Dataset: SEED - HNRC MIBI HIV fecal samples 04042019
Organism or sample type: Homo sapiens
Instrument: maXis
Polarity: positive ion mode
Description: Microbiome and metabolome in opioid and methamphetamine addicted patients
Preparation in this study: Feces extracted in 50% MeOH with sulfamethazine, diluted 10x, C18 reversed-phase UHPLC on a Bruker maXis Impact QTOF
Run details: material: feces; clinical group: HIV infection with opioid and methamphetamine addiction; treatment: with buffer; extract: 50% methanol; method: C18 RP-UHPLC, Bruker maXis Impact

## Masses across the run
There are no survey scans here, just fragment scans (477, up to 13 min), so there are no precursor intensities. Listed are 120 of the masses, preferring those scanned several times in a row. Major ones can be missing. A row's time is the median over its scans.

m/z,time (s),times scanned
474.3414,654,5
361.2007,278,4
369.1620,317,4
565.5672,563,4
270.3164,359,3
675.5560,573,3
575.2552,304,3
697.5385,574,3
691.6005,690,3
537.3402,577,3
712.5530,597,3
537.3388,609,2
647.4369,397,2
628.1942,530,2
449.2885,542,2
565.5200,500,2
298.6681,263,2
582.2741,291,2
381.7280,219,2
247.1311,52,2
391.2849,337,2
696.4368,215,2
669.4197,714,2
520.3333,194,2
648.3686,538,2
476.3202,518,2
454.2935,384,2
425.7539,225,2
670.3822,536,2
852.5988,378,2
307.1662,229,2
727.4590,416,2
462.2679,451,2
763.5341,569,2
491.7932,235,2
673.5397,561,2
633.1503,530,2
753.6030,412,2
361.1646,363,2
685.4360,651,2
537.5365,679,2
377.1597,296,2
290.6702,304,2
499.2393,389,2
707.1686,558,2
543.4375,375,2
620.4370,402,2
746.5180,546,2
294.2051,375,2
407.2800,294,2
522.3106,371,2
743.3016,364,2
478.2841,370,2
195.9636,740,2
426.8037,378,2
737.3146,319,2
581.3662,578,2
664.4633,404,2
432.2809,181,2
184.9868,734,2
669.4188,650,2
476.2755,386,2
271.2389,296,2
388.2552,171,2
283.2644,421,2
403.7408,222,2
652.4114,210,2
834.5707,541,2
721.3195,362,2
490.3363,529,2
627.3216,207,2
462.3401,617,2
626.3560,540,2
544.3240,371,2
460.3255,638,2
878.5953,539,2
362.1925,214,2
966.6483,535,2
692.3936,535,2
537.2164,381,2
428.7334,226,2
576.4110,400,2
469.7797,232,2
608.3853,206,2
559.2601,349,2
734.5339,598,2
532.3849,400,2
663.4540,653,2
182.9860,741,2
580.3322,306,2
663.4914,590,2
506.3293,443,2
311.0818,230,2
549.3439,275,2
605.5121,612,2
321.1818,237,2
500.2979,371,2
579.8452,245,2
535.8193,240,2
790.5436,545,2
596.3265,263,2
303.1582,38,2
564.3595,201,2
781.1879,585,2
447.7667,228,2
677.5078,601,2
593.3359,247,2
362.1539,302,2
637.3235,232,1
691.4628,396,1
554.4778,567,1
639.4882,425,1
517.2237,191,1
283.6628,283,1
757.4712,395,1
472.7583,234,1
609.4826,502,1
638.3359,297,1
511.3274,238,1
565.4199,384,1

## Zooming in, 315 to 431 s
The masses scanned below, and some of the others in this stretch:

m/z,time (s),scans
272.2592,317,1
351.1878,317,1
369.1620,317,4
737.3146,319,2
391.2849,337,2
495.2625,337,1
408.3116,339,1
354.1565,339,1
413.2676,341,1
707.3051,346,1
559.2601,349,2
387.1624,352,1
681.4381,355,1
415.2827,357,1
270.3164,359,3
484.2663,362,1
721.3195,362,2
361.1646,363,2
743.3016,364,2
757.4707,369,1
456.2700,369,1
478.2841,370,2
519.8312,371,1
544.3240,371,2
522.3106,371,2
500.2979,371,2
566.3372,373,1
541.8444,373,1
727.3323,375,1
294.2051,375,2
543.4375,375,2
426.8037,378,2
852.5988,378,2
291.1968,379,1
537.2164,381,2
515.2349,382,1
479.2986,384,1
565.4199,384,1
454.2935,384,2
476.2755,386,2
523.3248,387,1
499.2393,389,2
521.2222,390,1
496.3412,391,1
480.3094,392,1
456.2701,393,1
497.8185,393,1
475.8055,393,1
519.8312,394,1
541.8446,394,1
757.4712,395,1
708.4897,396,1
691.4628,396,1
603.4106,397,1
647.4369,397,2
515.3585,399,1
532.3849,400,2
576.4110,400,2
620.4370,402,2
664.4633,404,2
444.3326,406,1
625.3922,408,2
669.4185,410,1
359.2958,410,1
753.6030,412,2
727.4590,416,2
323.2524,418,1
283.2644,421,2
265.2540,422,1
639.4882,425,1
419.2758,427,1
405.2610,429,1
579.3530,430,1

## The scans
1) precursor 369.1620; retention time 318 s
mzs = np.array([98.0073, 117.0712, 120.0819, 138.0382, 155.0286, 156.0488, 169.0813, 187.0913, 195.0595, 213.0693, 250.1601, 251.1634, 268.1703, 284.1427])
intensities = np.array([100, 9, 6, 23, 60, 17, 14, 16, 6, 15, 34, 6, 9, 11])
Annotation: By mass alone: 120.0819 C8H10N+, 117.0712 C9H9+.

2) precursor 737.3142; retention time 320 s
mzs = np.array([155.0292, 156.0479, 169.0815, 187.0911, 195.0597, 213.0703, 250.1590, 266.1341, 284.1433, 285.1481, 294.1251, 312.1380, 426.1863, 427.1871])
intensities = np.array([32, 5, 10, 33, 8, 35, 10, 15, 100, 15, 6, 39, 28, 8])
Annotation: Tentatively Hydroxy Ritonavir, CC(C)C(NC(=O)N(C)Cc1csc(C(C)(C)O)n1)C(=O)NC(Cc1ccccc1)CC(O)C(Cc1ccccc1)NC(=O)OCc1cncs1 (C37H48N6O6S2, [M+H]+).
Candidates for C37H48N6O6S2 [M+H]+, with the chance of each: Hydroxy Ritonavir, CC(C)C(NC(=O)N(C)Cc1csc(C(C)(C)O)n1)C(=O)NC(Cc1ccccc1)CC(O)C(Cc1ccccc1)NC(=O)OCc1cncs1 (0.67); something else (0.33)
Annotated peaks: 155.0292 C6H7N2OS+; 169.0815 C8H13N2S+; 187.0911 C8H15N2OS+; 195.0597 C9H11N2OS+; 266.1341 C13H20N3OS+

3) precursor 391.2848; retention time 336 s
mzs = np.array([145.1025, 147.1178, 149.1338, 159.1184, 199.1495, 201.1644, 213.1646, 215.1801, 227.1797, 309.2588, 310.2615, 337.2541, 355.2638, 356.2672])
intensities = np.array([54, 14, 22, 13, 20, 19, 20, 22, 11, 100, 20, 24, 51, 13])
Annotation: Putatively 12-Ketolithocholic acid (C24H38O4, [M+H]+): CC(CCC(=O)O)C1CCC2C3CCC4CC(O)CCC4(C)C3CC(=O)C12C.
Annotated peaks: 145.1025 C11H13+; 147.1178 C11H15+; 149.1338 C11H17+; 159.1184 C12H15+; 199.1495 C15H19+; 201.1644 C15H21+; 213.1646 C16H21+; 215.1801 C16H23+; 227.1797 C17H23+; 309.2588 C23H33+; 337.2541 C24H33O+ (loss of 3 H2O); 355.2638 C24H35O2+ (loss of 2 H2O)

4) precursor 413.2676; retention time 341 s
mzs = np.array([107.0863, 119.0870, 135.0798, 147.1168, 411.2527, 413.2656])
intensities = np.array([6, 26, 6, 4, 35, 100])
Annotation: Comes out with scan 3, and together they fit one molecule, C24H38O4, as [M+H]+ there and [M+Na]+ here. Going by this scan only: Formula candidates: C24H38NaO4+ 0.11. By mass alone: 119.0870 C9H11+, 107.0863 C8H11+.

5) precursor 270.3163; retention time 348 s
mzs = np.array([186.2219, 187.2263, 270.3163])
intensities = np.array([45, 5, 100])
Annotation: Composition C18H40N+; not identified further.
Annotated peaks: 186.2219 C12H28N+ (loss of C6H12); 270.3163 precursor

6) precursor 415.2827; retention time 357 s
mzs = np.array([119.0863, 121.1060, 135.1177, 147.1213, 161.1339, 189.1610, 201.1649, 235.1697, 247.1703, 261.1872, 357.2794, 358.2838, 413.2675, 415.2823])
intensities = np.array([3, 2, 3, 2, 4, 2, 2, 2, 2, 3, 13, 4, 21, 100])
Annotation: Composition C24H40NaO4+; not identified further.
Annotated peaks: 119.0863 C9H11+; 135.1177 C10H15+; 161.1339 C12H17+; 201.1649 C15H21+; 261.1872 C17H25O2+; 415.2823 precursor

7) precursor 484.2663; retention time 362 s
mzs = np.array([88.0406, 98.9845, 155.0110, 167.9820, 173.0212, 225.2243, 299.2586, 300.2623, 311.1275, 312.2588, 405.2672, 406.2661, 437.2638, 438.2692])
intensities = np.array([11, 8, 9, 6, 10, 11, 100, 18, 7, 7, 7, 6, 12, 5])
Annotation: Likely the lipid LPS 15:0 (C21H42NO9P, [M+H]+).
Annotated peaks: 88.0406 C3H6NO2+; 98.9845 H4O4P+; 155.0110 C3H8O5P+; 173.0212 C3H10O6P+; 225.2243 C15H29O+; 299.2586 C18H35O3+; 311.1275 C12H24O7P+

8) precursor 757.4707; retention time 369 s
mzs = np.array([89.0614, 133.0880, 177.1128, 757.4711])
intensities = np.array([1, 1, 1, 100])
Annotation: Likely formula C38H70O13 ([M+Na]+, ion C38H70NaO13+). Another ion of the same compound would help confirm this.
Annotated peaks: 89.0614 C4H9O2+; 133.0880 C6H13O3+; 177.1128 C8H17O4+; 757.4711 precursor

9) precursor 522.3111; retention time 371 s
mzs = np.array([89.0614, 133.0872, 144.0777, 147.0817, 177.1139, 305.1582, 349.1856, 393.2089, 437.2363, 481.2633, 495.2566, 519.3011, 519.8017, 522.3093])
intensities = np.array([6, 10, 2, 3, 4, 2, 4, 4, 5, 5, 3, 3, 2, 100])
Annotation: By mass alone: 89.0614 C4H9O2+.

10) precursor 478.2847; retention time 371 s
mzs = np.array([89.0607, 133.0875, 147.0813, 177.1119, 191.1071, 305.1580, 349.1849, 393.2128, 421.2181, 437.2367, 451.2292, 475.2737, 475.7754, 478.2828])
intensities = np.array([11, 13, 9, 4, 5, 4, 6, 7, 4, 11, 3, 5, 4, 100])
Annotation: By mass alone: 133.0875 C6H13O3+, 89.0607 C4H9O2+.

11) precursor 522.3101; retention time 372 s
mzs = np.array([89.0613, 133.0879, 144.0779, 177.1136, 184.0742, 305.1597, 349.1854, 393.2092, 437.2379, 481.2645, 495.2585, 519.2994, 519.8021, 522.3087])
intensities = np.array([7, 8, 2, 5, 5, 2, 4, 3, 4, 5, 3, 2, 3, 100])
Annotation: By mass alone: 89.0613 C4H9O2+.

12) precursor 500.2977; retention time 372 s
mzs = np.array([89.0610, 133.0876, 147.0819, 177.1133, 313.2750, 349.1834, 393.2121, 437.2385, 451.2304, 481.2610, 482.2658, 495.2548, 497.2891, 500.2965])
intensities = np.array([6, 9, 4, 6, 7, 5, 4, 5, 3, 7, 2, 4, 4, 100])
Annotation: By mass alone: 133.0876 C6H13O3+, 89.0610 C4H9O2+.

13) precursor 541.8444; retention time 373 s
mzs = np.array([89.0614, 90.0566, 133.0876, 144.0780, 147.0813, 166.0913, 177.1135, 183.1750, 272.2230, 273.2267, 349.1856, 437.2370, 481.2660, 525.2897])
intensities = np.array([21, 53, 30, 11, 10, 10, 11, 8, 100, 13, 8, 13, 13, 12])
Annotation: By mass alone: 133.0876 C6H13O3+, 90.0566 C3H8NO2+, 89.0614 C4H9O2+.

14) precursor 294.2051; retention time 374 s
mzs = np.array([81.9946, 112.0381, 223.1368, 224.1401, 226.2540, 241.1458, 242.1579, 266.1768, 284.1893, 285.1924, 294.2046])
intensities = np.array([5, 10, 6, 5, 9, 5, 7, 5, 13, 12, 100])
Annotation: Composition C15H29NNaO3+; not identified further.

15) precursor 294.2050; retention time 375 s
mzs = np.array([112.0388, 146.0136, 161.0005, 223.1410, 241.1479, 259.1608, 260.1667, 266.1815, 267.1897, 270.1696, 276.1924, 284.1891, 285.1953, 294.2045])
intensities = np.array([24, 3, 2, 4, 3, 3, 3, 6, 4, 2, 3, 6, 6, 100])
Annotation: [M+Na]+ of C15H29NO3; probably N-Dodecanoyl-N-methylglycine, CCCCCCCCCCCC(=O)N(C)CC(=O)O or a near isomer.

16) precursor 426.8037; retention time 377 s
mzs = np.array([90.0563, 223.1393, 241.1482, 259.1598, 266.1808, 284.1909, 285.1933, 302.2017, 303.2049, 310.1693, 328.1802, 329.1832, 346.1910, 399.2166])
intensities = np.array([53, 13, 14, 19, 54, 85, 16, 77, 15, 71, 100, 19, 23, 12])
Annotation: By mass alone: 90.0563 C3H8NO2+.

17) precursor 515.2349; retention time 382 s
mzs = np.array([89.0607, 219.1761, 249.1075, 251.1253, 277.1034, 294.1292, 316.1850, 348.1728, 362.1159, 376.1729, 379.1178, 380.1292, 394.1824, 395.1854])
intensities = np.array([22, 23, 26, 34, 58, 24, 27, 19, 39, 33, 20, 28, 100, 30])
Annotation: By mass alone: 89.0607 C4H9O2+.

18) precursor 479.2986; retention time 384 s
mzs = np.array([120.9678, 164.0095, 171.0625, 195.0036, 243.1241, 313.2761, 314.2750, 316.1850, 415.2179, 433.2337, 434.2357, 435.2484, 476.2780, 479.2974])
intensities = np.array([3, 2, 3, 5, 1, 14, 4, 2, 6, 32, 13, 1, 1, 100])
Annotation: Composition C25H44NaO7+; not identified further. Another ion of the same compound would help confirm this.

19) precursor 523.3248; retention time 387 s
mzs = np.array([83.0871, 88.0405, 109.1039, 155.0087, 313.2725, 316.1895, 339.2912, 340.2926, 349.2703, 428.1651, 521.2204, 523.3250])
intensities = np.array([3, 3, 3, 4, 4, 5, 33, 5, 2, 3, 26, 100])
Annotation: Composition C27H48NaO8+; not identified further. Another ion of the same compound would help confirm this.

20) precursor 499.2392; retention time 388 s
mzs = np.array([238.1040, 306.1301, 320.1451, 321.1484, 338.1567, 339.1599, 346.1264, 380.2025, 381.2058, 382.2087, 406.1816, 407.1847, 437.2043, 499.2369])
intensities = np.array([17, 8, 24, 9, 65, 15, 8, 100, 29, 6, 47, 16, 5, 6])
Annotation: [M+H]+ of C31H31FN2O3, probably CC(C)c1c(C(=O)Nc2ccccc2)c(-c2ccccc2)c(-c2ccc(F)cc2)n1CCCCC(=O)O. Likely class: Pyrroles.
Candidates for C31H31FN2O3 [M+H]+, with the chance of each: CC(C)c1c(C(=O)Nc2ccccc2)c(-c2ccccc2)c(-c2ccc(F)cc2)n1CCCCC(=O)O (0.74); something else (0.26)
Annotated peaks: 238.1040 C16H13FN+; 346.1264 C22H17FNO2+; 437.2043 C29H26FN2O+ (loss of C2H6O2); 499.2369 precursor

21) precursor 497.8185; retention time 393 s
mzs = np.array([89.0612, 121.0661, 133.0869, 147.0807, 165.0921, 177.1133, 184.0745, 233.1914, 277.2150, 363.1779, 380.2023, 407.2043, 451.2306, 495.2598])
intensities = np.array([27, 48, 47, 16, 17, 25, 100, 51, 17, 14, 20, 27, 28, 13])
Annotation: By mass alone: 89.0612 C4H9O2+.

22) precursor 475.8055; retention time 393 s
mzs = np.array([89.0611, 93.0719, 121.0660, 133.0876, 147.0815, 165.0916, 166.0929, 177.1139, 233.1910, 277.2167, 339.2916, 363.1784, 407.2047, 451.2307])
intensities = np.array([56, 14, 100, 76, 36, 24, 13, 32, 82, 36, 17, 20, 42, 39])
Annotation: By mass alone: 133.0876 C6H13O3+, 89.0611 C4H9O2+.

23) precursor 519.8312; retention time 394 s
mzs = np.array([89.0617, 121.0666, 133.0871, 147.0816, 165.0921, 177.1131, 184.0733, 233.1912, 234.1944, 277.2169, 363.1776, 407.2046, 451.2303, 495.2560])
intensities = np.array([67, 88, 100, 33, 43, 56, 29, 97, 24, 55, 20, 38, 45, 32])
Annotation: By mass alone: 121.0666 C8H9O+.

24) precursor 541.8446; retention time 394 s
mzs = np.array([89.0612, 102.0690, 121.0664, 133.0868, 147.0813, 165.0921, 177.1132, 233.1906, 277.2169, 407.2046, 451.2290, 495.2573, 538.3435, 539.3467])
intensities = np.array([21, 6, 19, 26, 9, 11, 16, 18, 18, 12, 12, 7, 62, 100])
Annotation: By mass alone: 121.0664 C8H9O+, 89.0612 C4H9O2+.

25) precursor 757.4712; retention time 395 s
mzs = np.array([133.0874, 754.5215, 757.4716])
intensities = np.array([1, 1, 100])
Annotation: [M+Na]+ of C38H70O13; a weak lead is CC(C)(C)CC(C)(C)c1ccc(OCCOCCOCCOCCOCCOCCOCCOCCOCCOCCOCCOCCO)cc1 or something close to it. Another ion of the same compound would help confirm this.
Annotated peaks: 133.0874 C6H13O3+; 757.4716 precursor

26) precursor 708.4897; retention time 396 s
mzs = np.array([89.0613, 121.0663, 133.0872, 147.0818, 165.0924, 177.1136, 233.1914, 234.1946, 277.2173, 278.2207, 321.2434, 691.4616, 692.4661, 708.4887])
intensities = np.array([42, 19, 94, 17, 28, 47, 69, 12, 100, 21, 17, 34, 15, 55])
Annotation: Likely formula C36H66O12 ([M+NH4]+, ion C36H70NO12+).
Candidates for C36H66O12 [M+NH4]+, with the chance of each: Octoxynol-11, CC(C)(C)CC(C)(C)c1ccc(OCCOCCOCCOCCOCCOCCOCCOCCOCCOCCOCCO)cc1 (0.41); CCCCCCCCc1ccc(OCCOCCOCCOCCOCCOCCOCCOCCOCCOCCOCCO)cc1 (0.20); something else (0.39)
Annotated peaks: 89.0613 C4H9O2+; 121.0663 C8H9O+; 133.0872 C6H13O3+; 147.0818 C10H11O+; 165.0924 C10H13O2+; 177.1136 C8H17O4+; 233.1914 C16H25O+; 277.2173 C18H29O2+; 321.2434 C20H33O3+; 708.4887 precursor

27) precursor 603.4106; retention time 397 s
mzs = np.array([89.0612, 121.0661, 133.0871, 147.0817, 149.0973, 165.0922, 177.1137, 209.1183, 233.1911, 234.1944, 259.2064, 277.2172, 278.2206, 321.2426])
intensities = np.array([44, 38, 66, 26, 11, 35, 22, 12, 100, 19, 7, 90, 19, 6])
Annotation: Tentatively Igepal CA, CC(C)(C)CC(C)(C)c1ccc(OCCOCCOCCOCCOCCOCCOCCOCCOCCO)cc1 (C32H58O10, [M+H]+). Likely class: Benzene and substituted derivatives.
Candidates for C32H58O10 [M+H]+, with the chance of each: Igepal CA, CC(C)(C)CC(C)(C)c1ccc(OCCOCCOCCOCCOCCOCCOCCOCCOCCO)cc1 (0.54); something else (0.46)
Annotated peaks: 89.0612 C4H9O2+; 121.0661 C8H9O+; 133.0871 C6H13O3+; 147.0817 C10H11O+; 149.0973 C10H13O+; 165.0922 C10H13O2+; 177.1137 C8H17O4+; 209.1183 C12H17O3+; 233.1911 C16H25O+; 259.2064 C18H27O+; 277.2172 C18H29O2+; 321.2426 C20H33O3+

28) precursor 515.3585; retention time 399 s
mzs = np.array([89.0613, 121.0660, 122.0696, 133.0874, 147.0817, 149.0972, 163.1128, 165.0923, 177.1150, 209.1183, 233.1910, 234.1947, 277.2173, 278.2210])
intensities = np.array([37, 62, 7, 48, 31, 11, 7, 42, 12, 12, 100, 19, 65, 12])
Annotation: Tentatively CC(C)(C)CC(C)(C)c1ccc(OCCOCCOCCOCCOCCOCCOCCO)cc1 (C28H50O8, [M+H]+). Likely class: Benzene and substituted derivatives.
Candidates for C28H50O8 [M+H]+, with the chance of each: CC(C)(C)CC(C)(C)c1ccc(OCCOCCOCCOCCOCCOCCOCCO)cc1 (0.65); CCCCCCCCc1ccc(OCCOCCOCCOCCOCCOCCOCCO)cc1 (0.03); something else (0.32)
Annotated peaks: 121.0660 C8H9O+; 147.0817 C10H11O+; 149.0972 C10H13O+; 163.1128 C11H15O+; 165.0923 C10H13O2+; 209.1183 C12H17O3+; 233.1910 C16H25O+; 277.2173 C18H29O2+

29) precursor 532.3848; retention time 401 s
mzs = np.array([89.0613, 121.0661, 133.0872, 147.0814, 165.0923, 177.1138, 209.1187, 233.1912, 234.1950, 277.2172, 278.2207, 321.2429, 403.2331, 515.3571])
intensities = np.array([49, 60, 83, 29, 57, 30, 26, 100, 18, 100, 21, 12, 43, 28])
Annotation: Comes out with scan 28, and together they fit one molecule, C28H50O8, as [M+H]+ there and [M+NH4]+ here. [M+NH4]+ of C28H50O8, probably CC(C)(C)CC(C)(C)c1ccc(OCCOCCOCCOCCOCCOCCOCCO)cc1.
Candidates for C28H50O8 [M+NH4]+, with the chance of each: CC(C)(C)CC(C)(C)c1ccc(OCCOCCOCCOCCOCCOCCOCCO)cc1 (0.76); something else (0.24)
Annotated peaks: 121.0661 C8H9O+; 147.0814 C10H11O+; 165.0923 C10H13O2+; 209.1187 C12H17O3+; 233.1912 C16H25O+ (*CCOc1ccc(C(C)(C)CC(C)(C)C)cc1); 277.2172 C18H29O2+ (*CCOCCOc1ccc(C(C)(C)CC(C)(C)C)cc1); 403.2331 C20H35O8+ (*c1ccc(OCCOCCOCCOCCOCCOCCOCCO)cc1)

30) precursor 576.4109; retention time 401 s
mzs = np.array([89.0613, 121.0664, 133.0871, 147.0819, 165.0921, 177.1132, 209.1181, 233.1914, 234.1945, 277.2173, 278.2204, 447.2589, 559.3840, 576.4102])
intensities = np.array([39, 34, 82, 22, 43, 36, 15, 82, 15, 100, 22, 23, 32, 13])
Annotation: Tentatively Anapoe-X-114, CC(C)(C)CC(C)(C)c1ccc(OCCOCCOCCOCCOCCOCCOCCOCCO)cc1 (C30H54O9, [M+NH4]+).
Candidates for C30H54O9 [M+NH4]+, with the chance of each: Anapoe-X-114, CC(C)(C)CC(C)(C)c1ccc(OCCOCCOCCOCCOCCOCCOCCOCCO)cc1 (0.59); something else (0.41)
Annotated peaks: 89.0613 C4H9O2+; 121.0664 C8H9O+; 133.0871 C6H13O3+; 147.0819 C10H11O+; 165.0921 C10H13O2+; 177.1132 C8H17O4+; 209.1181 C12H17O3+; 233.1914 C16H25O+; 277.2173 C18H29O2+; 447.2589 C22H39O9+; 559.3840 C30H55O9+ (loss of NH3); 576.4102 precursor

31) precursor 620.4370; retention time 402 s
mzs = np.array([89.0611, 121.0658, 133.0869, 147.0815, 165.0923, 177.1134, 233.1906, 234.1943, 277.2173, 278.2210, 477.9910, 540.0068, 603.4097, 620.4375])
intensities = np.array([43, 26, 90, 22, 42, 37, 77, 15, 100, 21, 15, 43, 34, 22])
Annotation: [M+NH4]+ of C32H58O10; a weak lead is CCCCCCCCc1ccc(OCCOCCOCCOCCOCCOCCOCCOCCOCCO)cc1 or something close to it.
Annotated peaks: 89.0611 C4H9O2+; 121.0658 C8H9O+; 133.0869 C6H13O3+; 147.0815 C10H11O+; 165.0923 C10H13O2+; 177.1134 C8H17O4+; 233.1906 C16H25O+; 277.2173 C18H29O2+; 620.4375 precursor

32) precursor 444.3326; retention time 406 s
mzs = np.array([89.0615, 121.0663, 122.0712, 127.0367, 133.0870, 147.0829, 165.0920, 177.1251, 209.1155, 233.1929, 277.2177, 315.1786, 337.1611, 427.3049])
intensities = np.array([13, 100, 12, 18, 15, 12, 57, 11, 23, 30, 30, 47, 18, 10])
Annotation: [M+NH4]+ of C24H42O6, probably CC(C)(C)CC(C)(C)c1ccc(OCCOCCOCCOCCOCCO)cc1. This scan alone may not settle the call.
Candidates for C24H42O6 [M+NH4]+, with the chance of each: CC(C)(C)CC(C)(C)c1ccc(OCCOCCOCCOCCOCCO)cc1 (0.72); something else (0.28)
Annotated peaks: 121.0663 C8H9O+; 165.0920 C10H13O2+; 233.1929 C16H25O+ (*CCOc1ccc(C(C)(C)CC(C)(C)C)cc1)

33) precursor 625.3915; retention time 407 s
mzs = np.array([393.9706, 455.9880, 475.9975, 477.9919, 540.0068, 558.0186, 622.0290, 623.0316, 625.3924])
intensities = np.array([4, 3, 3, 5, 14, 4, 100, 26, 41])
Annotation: Composition C32H58NaO10+; not identified further. Another ion of the same compound would help confirm this. Much of the strong signal is not assigned to this ion.

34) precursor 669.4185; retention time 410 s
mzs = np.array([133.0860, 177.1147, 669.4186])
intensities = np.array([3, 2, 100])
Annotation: Likely formula C34H62O11 ([M+Na]+, ion C34H62NaO11+). Another ion of the same compound would help confirm this.
Annotated peaks: 133.0860 C6H13O3+; 177.1147 C8H17O4+; 669.4186 precursor

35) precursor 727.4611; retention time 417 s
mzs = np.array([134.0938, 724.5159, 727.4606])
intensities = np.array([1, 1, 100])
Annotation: Tentatively CCCCCCCCCc1ccc(OCCOCCOCCOCCOCCOCCOCCOCCOCCOCCOCCO)cc1 (C37H68O12, [M+Na]+). This scan alone may not settle the call.
Candidates for C37H68O12 [M+Na]+, with the chance of each: CCCCCCCCCc1ccc(OCCOCCOCCOCCOCCOCCOCCOCCOCCOCCOCCO)cc1 (0.51); something else (0.49)

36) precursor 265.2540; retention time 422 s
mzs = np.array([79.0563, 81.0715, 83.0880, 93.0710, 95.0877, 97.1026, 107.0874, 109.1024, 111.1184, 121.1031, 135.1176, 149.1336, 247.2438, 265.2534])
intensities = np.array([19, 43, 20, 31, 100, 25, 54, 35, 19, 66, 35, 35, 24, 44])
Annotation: Composition C18H33O+; not identified further.
Annotated peaks: 81.0715 C6H9+; 93.0710 C7H9+; 97.1026 C7H13+; 107.0874 C8H11+; 109.1024 C8H13+; 111.1184 C8H15+; 121.1031 C9H13+; 135.1176 C10H15+; 149.1336 C11H17+; 247.2438 C18H31+ (loss of H2O); 265.2534 precursor

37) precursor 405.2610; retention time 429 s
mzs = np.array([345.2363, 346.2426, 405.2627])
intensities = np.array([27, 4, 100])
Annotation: Tentative composition C22H38NaO5+. This scan alone may not settle the call.

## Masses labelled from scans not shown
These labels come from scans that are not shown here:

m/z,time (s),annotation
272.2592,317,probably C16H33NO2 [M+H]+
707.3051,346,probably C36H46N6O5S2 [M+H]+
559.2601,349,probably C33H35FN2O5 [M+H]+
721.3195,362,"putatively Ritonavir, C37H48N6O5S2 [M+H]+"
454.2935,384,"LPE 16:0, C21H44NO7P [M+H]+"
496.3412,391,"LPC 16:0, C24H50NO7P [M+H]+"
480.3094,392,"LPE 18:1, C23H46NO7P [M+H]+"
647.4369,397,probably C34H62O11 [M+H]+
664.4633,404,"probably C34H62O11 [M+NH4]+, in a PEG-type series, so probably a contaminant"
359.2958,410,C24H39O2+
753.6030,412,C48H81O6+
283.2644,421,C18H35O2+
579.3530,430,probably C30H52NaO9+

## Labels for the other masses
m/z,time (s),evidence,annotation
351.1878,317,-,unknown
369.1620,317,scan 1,unknown
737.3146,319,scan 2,"tentatively Hydroxy Ritonavir, C37H48N6O6S2 [M+H]+"
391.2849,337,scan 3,"putatively 12-Ketolithocholic acid, C24H38O4 [M+H]+"
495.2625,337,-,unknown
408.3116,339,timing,probably [M+NH4]+ of the molecule that gives 391.2849 (putatively 12-Ketolithocholic acid)
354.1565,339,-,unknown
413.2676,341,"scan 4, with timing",probably [M+Na]+ of the molecule that gives 391.2849 (putatively 12-Ketolithocholic acid)
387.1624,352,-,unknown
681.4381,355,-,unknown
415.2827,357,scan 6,C24H40NaO4+
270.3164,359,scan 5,C18H40N+
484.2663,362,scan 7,"likely LPS 15:0, C21H42NO9P [M+H]+"
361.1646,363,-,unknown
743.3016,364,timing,probably [M+Na]+ of the molecule that gives 721.3195 (putatively Ritonavir)
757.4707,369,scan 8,probably C38H70O13 [M+Na]+
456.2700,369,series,"likely a PEG-type polymer or detergent, one of a series with steps of C2H4O"
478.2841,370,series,"likely a PEG-type polymer or detergent, one of a series with steps of C2H4O"
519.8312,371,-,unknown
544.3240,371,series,"likely a PEG-type polymer or detergent, one of a series with steps of C2H4O"
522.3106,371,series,"likely a PEG-type polymer or detergent, one of a series with steps of C2H4O"
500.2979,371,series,"likely a PEG-type polymer or detergent, one of a series with steps of C2H4O"
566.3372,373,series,"likely a PEG-type polymer or detergent, one of a series with steps of C2H4O"
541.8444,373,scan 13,unknown
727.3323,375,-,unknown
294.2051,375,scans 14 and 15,"likely N-Dodecanoyl-N-methylglycine or an isomer, C15H29NO3 [M+Na]+, usually a lab contaminant"
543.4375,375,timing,"probably [2M+H]+ of the molecule that gives 294.2051 (likely N-Dodecanoyl-N-methylglycine or an isomer), usually a lab contaminant"
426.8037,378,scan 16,unknown
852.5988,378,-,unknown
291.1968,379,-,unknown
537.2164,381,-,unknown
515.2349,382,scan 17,unknown
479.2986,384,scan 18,probably C25H44NaO7+
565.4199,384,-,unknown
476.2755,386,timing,probably [M+Na]+ of the molecule that gives 454.2935 (LPE 16:0)
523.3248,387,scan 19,probably C27H48NaO8+
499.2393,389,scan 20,"likely CC(C)c1c(C(=O)Nc2ccccc2)c(-c2ccccc2)c(-c2ccc(F)cc2)n1CCCCC(=O)O, C31H31FN2O3 [M+H]+"
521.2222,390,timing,probably [M+Na]+ of the molecule that gives 499.2393 (C31H31FN2O3)
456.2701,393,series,"likely a PEG-type polymer or detergent, one of a series with steps of C2H4O"
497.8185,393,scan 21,unknown
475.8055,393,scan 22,unknown
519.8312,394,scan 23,unknown
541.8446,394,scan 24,unknown
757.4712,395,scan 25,"tentatively CC(C)(C)CC(C)(C)c1ccc(OCCOCCOCCOCCOCCOCCOCCOCCOCCOCCOCCOCCO)cc1 or an isomer, C38H70O13 [M+Na]+, usually a lab contaminant"
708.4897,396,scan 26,"probably C36H66O12 [M+NH4]+, in a PEG-type series, so probably a contaminant"
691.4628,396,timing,"probably [M+H]+ of the molecule that gives 708.4897 (C36H66O12), in a PEG-type series, so probably a contaminant"
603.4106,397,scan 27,"tentatively Igepal CA, C32H58O10 [M+H]+, usually a lab contaminant"
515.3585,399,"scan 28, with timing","probably [M+H]+ of the molecule that gives 532.3849 (C28H50O8), usually a lab contaminant"
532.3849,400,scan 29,"likely CC(C)(C)CC(C)(C)c1ccc(OCCOCCOCCOCCOCCOCCOCCO)cc1, C28H50O8 [M+NH4]+, usually a lab contaminant"
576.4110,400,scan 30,"tentatively Anapoe-X-114, C30H54O9 [M+NH4]+, usually a lab contaminant"
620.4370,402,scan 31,"tentatively CCCCCCCCc1ccc(OCCOCCOCCOCCOCCOCCOCCOCCOCCO)cc1 or an isomer, C32H58O10 [M+NH4]+, usually a lab contaminant"
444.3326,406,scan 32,"likely CC(C)(C)CC(C)(C)c1ccc(OCCOCCOCCOCCOCCO)cc1, C24H42O6 [M+NH4]+, usually a lab contaminant"
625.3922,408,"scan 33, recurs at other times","probably C32H58NaO10+ (the spectrum may be mixed) (perhaps background, or a peak's tail)"
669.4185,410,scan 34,probably C34H62O11 [M+Na]+
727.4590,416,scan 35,"tentatively CCCCCCCCCc1ccc(OCCOCCOCCOCCOCCOCCOCCOCCOCCOCCOCCO)cc1, C37H68O12 [M+Na]+, usually a lab contaminant"
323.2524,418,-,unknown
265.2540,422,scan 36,C18H33O+
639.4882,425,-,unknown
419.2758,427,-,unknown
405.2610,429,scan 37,tentatively C22H38NaO5+

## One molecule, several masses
- At 337 s, 3 masses probably come from one molecule, putatively 12-Ketolithocholic acid (C24H38O4): 391.2849 [M+H]+, 413.2676 [M+Na]+ and 408.3116 [M+NH4]+.
- At 362 s, 2 masses probably come from one molecule, putatively Ritonavir (C37H48N6O5S2): 721.3195 [M+H]+ and 743.3016 [M+Na]+.
- At 375 s, 2 masses probably come from one molecule, likely N-Dodecanoyl-N-methylglycine or an isomer (C15H29NO3), usually a lab contaminant: 294.2051 [M+Na]+ and 543.4375 [2M+H]+.
- At 384 s, 2 masses probably come from one molecule, LPE 16:0 (C21H44NO7P): 454.2935 [M+H]+ and 476.2755 [M+Na]+.
- At 389 s, 2 masses probably come from one molecule, likely CC(C)c1c(C(=O)Nc2ccccc2)c(-c2ccccc2)c(-c2ccc(F)cc2)n1CCCCC(=O)O (C31H31FN2O3): 499.2393 [M+H]+ and 521.2222 [M+Na]+.
- At 396 s, 2 masses probably come from one molecule, C36H66O12, in a PEG-type series, so probably a contaminant: 708.4897 [M+NH4]+ and 691.4628 [M+H]+.
- At 400 s, 2 masses probably come from one molecule, likely CC(C)(C)CC(C)(C)c1ccc(OCCOCCOCCOCCOCCOCCOCCO)cc1 (C28H50O8), usually a lab contaminant: 532.3849 [M+NH4]+ and 515.3585 [M+H]+.